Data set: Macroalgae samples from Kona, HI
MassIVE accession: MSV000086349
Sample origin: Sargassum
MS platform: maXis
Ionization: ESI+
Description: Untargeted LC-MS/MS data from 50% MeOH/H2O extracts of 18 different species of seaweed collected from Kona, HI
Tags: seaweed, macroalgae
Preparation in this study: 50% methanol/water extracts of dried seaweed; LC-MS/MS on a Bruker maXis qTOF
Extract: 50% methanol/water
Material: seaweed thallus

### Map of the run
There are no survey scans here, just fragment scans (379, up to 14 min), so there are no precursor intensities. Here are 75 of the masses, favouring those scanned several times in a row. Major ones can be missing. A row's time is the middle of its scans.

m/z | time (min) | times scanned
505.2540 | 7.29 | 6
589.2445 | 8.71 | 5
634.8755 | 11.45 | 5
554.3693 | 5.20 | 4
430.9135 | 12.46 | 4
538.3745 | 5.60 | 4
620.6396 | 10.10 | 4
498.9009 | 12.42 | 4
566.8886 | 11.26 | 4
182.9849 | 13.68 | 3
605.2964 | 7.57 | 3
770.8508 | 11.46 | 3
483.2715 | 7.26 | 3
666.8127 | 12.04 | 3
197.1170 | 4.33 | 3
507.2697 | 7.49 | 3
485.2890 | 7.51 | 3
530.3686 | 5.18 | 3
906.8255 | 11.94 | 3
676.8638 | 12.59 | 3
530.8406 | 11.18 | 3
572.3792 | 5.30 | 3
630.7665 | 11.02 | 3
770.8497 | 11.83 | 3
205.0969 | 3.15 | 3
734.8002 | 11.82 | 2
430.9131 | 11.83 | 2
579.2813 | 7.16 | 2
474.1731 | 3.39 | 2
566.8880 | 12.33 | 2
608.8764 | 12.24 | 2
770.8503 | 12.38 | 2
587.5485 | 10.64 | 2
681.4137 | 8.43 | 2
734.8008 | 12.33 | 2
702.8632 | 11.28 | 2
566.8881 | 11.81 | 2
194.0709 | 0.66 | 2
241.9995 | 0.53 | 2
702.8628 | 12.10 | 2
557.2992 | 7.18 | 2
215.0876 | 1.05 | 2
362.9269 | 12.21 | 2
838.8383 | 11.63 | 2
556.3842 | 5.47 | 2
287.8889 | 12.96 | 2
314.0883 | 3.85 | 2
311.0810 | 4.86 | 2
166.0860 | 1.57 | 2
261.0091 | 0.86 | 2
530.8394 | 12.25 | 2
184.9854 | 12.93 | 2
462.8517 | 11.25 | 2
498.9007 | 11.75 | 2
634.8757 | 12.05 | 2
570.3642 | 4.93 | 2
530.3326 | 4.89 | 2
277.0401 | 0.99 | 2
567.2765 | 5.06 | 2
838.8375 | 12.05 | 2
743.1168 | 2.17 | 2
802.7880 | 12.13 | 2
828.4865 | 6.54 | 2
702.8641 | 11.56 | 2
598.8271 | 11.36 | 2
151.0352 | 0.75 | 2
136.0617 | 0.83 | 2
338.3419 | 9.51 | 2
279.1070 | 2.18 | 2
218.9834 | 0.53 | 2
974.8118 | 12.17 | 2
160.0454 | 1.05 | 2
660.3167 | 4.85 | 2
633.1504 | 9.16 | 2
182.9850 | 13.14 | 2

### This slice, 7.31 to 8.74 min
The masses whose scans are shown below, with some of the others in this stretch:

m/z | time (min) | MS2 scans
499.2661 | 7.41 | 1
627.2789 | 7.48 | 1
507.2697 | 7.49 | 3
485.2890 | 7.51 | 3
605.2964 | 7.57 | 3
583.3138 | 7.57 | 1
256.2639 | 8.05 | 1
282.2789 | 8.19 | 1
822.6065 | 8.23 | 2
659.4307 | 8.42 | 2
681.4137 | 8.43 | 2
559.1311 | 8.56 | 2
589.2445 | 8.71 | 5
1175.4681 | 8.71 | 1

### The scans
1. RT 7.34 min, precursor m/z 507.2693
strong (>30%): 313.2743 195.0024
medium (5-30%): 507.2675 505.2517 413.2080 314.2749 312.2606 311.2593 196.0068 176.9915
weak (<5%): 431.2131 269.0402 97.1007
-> Likely the lipid LPG 16:0 (C22H45O9P, [M+Na]+). Estimated probability 0.82.
Assigned peaks: 507.2675 C22H45NaO9P+ (precursor) | 313.2743 C19H37O3+ | 195.0024 C3H9NaO6P+ | 176.9915 C3H7NaO5P+

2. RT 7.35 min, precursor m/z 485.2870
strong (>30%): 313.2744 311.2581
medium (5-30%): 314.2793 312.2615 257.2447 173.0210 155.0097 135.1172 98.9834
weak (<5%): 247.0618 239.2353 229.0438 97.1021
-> Appears at about the same time as scan 1, and together they fit one molecule, C22H45O9P, as [M+Na]+ there and [M+H]+ here. Tentative: LPG 16:0 (C22H45O9P, [M+H]+).
Assigned peaks: 313.2744 C19H37O3+ | 173.0210 C3H10O6P+ | 155.0097 C3H8O5P+

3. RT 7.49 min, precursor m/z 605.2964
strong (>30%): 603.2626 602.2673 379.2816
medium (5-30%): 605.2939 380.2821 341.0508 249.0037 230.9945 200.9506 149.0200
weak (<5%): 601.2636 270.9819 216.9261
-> Tentatively the lipid SQMG 18:1 (C27H50O11S, [M+Na]+). Estimated probability 0.51.
Assigned peaks: 605.2939 C27H50NaO11S+ (precursor) | 379.2816 C21H40NaO4+ | 341.0508 C9H18NaO10S+ | 149.0200 C6H6NaO3+

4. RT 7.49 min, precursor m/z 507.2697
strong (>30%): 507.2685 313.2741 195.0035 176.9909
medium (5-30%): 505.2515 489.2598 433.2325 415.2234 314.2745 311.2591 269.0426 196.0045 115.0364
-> Likely the lipid LPG 16:0 (C22H45O9P, [M+Na]+). Estimated probability 0.90.
Assigned peaks: 507.2685 C22H45NaO9P+ (precursor) | 489.2598 C22H43NaO8P+ (H2O lost) | 433.2325 C19H39NaO7P+ (C3H6O2 lost) | 313.2741 C19H37O3+ | 311.2591 C19H35O3+ | 195.0035 C3H9NaO6P+ | 115.0364 C3H8NaO3+

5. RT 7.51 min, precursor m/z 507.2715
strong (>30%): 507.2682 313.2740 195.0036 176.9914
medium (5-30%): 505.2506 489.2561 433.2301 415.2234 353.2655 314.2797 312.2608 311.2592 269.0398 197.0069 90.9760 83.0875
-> [M+Na]+ of LPG 16:0, C22H45O9P. Estimated probability 0.90.
Assigned peaks: 507.2682 C22H45NaO9P+ (precursor) | 489.2561 C22H43NaO8P+ (H2O lost) | 353.2655 C19H38NaO4+ | 313.2740 C19H37O3+ | 311.2592 C19H35O3+ | 269.0398 C6H15NaO8P+ | 195.0036 C3H9NaO6P+ | 176.9914 C3H7NaO5P+

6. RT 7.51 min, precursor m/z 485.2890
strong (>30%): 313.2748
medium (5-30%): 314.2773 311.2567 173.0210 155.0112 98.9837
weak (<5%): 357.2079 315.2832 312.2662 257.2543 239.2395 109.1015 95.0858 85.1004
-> Comes out with scan 1, and the two masses fit one molecule, C22H45O9P, as [M+Na]+ there and [M+H]+ here. Lipid LPG 16:0 (C22H45O9P, [M+H]+), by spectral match.
Assigned peaks: 313.2748 C19H37O3+ | 173.0210 C3H10O6P+ | 155.0112 C3H8O5P+ | 109.1015 C8H13+

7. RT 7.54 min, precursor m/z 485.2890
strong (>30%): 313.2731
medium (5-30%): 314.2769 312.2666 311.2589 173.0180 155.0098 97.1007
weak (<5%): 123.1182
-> Elutes with scan 1, and together they fit one molecule, C22H45O9P, as [M+Na]+ there and [M+H]+ here. Likely the lipid LPG 16:0 (C22H45O9P, [M+H]+). Estimated probability 0.87.
Assigned peaks: 313.2731 C19H37O3+ | 311.2589 C19H35O3+ | 155.0098 C3H8O5P+ | 97.1007 C7H13+

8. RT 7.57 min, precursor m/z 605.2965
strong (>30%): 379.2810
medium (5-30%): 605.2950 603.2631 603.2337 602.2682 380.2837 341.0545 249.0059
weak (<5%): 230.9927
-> Tentatively the lipid SQMG 18:1 (C27H50O11S, [M+Na]+). Estimated probability 0.52.
Assigned peaks: 605.2950 C27H50NaO11S+ (precursor) | 379.2810 C21H40NaO4+ | 341.0545 C11H17O10S+ | 249.0059 C8H9O7S+

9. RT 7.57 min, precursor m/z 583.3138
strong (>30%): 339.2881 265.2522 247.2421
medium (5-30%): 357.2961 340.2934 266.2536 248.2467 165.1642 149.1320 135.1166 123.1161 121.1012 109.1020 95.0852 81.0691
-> Comes out with scan 3, and together they fit one molecule, C27H50O11S, as [M+Na]+ there and [M+H]+ here. The ion is then C27H51O11S+.
Assigned peaks: 339.2881 C21H39O3+ | 265.2522 C18H33O+ | 247.2421 C18H31+ | 165.1642 C12H21+ | 149.1320 C11H17+ | 135.1166 C10H15+ | 123.1161 C9H15+ | 121.1012 C9H13+ | 109.1020 C8H13+ | 95.0852 C7H11+ | 81.0691 C6H9+

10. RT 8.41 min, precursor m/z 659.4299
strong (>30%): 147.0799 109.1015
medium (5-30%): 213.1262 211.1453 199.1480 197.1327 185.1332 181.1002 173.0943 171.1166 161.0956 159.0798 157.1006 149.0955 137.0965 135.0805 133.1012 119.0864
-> C42H58O6, [M+H]+: Fucoxanthin or an isomer (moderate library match). CC(=O)OC1CC(C)(C)C(=C=CC(C)=CC=CC(C)=CC=CC=C(C)C=CC=C(C)C(=O)CC23OC2(C)CC(O)CC3(C)C)C(C)(O)C1.
Assigned peaks: 213.1262 C15H17O+ | 199.1480 C15H19+ | 197.1327 C15H17+ | 185.1332 C14H17+ | 171.1166 C13H15+ | 161.0956 C11H13O+ | 159.0798 C11H11O+ | 157.1006 C12H13+ | 149.0955 C10H13O+ | 147.0799 C10H11O+ | 137.0965 C9H13O+ | 135.0805 C9H11O+ | 133.1012 C10H13+ | 119.0864 C9H11+ | 109.1015 C8H13+

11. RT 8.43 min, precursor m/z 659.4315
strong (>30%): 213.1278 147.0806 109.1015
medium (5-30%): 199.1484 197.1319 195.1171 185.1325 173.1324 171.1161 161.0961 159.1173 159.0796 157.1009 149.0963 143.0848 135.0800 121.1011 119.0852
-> C42H58O6, seen as [M+H]+. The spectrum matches Fucoxanthin, CC(=O)OC1CC(C)(C)C(=C=CC(C)=CC=CC(C)=CC=CC=C(C)C=CC=C(C)C(=O)CC23OC2(C)CC(O)CC3(C)C)C(C)(O)C1 (MSI level 2).
Assigned peaks: 213.1278 C15H17O+ | 199.1484 C15H19+ | 197.1319 C15H17+ | 195.1171 C15H15+ | 185.1325 C14H17+ | 173.1324 C13H17+ | 171.1161 C13H15+ | 161.0961 C11H13O+ | 159.1173 C12H15+ | 159.0796 C11H11O+ | 157.1009 C12H13+ | 149.0963 C10H13O+ | 147.0806 C10H11O+ | 143.0848 C11H11+ | 135.0800 C9H11O+ | 121.1011 C9H13+ | 119.0852 C9H11+ | 109.1015 C8H13+

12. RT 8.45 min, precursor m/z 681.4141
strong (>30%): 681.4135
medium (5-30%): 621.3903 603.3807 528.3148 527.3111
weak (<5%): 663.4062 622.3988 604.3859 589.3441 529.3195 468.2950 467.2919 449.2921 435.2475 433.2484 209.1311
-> Elutes with scan 11, and together they fit one molecule, C42H58O6, as [M+H]+ there and [M+Na]+ here. Likely Fucoxanthin, CC(=O)OC1CC(C)(C)C(=C=CC(C)=CC=CC(C)=CC=CC=C(C)C=CC=C(C)C(=O)CC23OC2(C)CC(O)CC3(C)C)C(C)(O)C1 (C42H58O6, [M+Na]+). Estimated probability 0.78.
Assigned peaks: 681.4135 C42H58NaO6+ (precursor) | 621.3903 C40H54NaO4+ (C2H4O2 lost) | 527.3111 C33H44NaO4+ | 433.2484 C30H34NaO+
Possible structures for C42H58O6 [M+Na]+ (probability): 0.78 Fucoxanthin, CC(=O)OC1CC(C)(C)C(=C=CC(C)=CC=CC(C)=CC=CC=C(C)C=CC=C(C)C(=O)CC23OC2(C)CC(O)CC3(C)C)C(C)(O)C1 | 0.03 CC(=O)OC1CC(C)(C)C2(C=CC(C)=CC=CC(C)=CC=CC=C(C)C=CC=C(C)C(=O)CC34OC3(C)CC(O)CC4(C)C)OC2(C)C1 | 0.19 none of these

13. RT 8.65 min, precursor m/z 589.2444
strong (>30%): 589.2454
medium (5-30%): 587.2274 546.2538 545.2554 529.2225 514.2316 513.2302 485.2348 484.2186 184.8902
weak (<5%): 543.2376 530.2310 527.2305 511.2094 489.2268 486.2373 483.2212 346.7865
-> Best ion formula, uncertain: C35H33N4O5+.

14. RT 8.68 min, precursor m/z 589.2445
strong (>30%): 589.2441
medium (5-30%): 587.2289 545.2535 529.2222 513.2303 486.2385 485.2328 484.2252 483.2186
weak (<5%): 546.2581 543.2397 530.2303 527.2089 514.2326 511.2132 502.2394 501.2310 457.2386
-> Best ion formula, uncertain: C35H33N4O5+.

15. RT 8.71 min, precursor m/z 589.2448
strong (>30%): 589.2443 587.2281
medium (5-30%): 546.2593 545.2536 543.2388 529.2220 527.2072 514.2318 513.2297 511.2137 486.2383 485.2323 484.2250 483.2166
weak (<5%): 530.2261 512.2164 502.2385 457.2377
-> Best ion formula, uncertain: C35H33N4O5+.

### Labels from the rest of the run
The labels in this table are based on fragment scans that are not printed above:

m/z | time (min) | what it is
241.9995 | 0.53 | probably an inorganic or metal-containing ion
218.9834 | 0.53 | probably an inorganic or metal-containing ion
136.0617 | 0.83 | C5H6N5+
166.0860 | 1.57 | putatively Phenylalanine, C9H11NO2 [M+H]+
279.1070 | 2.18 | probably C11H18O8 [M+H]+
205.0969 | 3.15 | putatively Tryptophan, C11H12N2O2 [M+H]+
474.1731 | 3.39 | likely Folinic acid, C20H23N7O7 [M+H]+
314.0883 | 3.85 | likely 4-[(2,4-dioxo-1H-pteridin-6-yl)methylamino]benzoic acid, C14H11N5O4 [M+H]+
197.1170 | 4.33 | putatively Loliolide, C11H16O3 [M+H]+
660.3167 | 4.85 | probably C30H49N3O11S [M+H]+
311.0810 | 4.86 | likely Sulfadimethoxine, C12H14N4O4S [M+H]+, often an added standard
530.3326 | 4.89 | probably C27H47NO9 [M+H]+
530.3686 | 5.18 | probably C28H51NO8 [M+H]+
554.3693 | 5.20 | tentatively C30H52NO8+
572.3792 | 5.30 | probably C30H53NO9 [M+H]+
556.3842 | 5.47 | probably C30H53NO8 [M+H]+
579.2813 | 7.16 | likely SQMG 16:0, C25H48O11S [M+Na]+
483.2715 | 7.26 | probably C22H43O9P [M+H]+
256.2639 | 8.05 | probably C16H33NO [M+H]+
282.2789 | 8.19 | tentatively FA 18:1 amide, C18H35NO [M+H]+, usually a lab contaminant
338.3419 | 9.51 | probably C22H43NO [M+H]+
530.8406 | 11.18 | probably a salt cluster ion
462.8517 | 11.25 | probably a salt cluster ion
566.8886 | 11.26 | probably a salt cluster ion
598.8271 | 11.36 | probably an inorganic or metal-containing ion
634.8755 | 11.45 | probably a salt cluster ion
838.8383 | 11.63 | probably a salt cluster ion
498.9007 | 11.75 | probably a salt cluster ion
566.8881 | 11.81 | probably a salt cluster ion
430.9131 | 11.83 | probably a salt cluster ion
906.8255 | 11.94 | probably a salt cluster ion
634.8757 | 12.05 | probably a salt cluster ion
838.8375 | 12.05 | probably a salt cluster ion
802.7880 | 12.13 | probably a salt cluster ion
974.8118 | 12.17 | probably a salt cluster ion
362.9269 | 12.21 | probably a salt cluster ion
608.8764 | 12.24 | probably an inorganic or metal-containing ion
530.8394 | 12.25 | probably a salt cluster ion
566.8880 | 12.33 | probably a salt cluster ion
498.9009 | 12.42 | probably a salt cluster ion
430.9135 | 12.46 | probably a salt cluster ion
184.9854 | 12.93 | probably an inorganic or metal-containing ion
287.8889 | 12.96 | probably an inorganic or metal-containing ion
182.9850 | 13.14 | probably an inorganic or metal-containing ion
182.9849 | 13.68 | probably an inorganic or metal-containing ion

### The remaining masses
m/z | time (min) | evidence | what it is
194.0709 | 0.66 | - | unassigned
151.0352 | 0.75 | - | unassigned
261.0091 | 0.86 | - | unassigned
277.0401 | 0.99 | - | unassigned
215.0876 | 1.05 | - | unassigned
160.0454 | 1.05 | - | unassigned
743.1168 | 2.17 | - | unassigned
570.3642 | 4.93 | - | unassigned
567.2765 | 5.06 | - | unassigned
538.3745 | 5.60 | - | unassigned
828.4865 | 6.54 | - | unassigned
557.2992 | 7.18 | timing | probably [M+H]+ of the molecule that gives 579.2813 (likely SQMG 16:0)
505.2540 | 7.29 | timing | probably [M+Na]+ of the molecule that gives 483.2715 (C22H43O9P)
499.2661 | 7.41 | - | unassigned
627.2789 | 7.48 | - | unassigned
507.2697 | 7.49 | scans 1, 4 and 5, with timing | probably [M+Na]+ of the molecule that gives 485.2890 (putatively LPG 16:0)
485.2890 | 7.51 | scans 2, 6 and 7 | putatively LPG 16:0, C22H45O9P [M+H]+
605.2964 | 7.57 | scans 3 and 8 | tentatively SQMG 18:1, C27H50O11S [M+Na]+
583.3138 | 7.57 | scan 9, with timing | probably [M+H]+ of the molecule that gives 605.2964 (tentatively SQMG 18:1)
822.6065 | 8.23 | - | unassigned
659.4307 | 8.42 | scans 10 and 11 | putatively Fucoxanthin, C42H58O6 [M+H]+
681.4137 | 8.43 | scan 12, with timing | probably [M+Na]+ of the molecule that gives 659.4307 (putatively Fucoxanthin)
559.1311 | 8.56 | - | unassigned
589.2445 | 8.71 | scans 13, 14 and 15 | tentatively C35H33N4O5+
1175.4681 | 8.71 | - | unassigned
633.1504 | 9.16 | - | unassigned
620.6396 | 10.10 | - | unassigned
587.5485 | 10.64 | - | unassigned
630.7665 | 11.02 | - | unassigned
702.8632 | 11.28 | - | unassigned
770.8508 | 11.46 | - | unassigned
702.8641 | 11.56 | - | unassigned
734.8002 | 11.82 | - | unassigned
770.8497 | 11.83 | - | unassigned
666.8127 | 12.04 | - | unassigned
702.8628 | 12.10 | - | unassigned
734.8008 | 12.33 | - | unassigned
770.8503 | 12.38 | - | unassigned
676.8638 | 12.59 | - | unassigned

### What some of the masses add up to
- At 7.16 min, 2 masses probably come from one molecule, likely SQMG 16:0 (C25H48O11S): 579.2813 [M+Na]+ and 557.2992 [M+H]+.
- At 7.26 min, 2 masses probably come from one molecule, C22H43O9P: 483.2715 [M+H]+ and 505.2540 [M+Na]+.
- At 7.51 min, 2 masses probably come from one molecule, putatively LPG 16:0 (C22H45O9P): 485.2890 [M+H]+ and 507.2697 [M+Na]+.
- At 7.57 min, 2 masses probably come from one molecule, tentatively SQMG 18:1 (C27H50O11S): 605.2964 [M+Na]+ and 583.3138 [M+H]+.
- At 8.42 min, 2 masses probably come from one molecule, putatively Fucoxanthin (C42H58O6): 659.4307 [M+H]+ and 681.4137 [M+Na]+.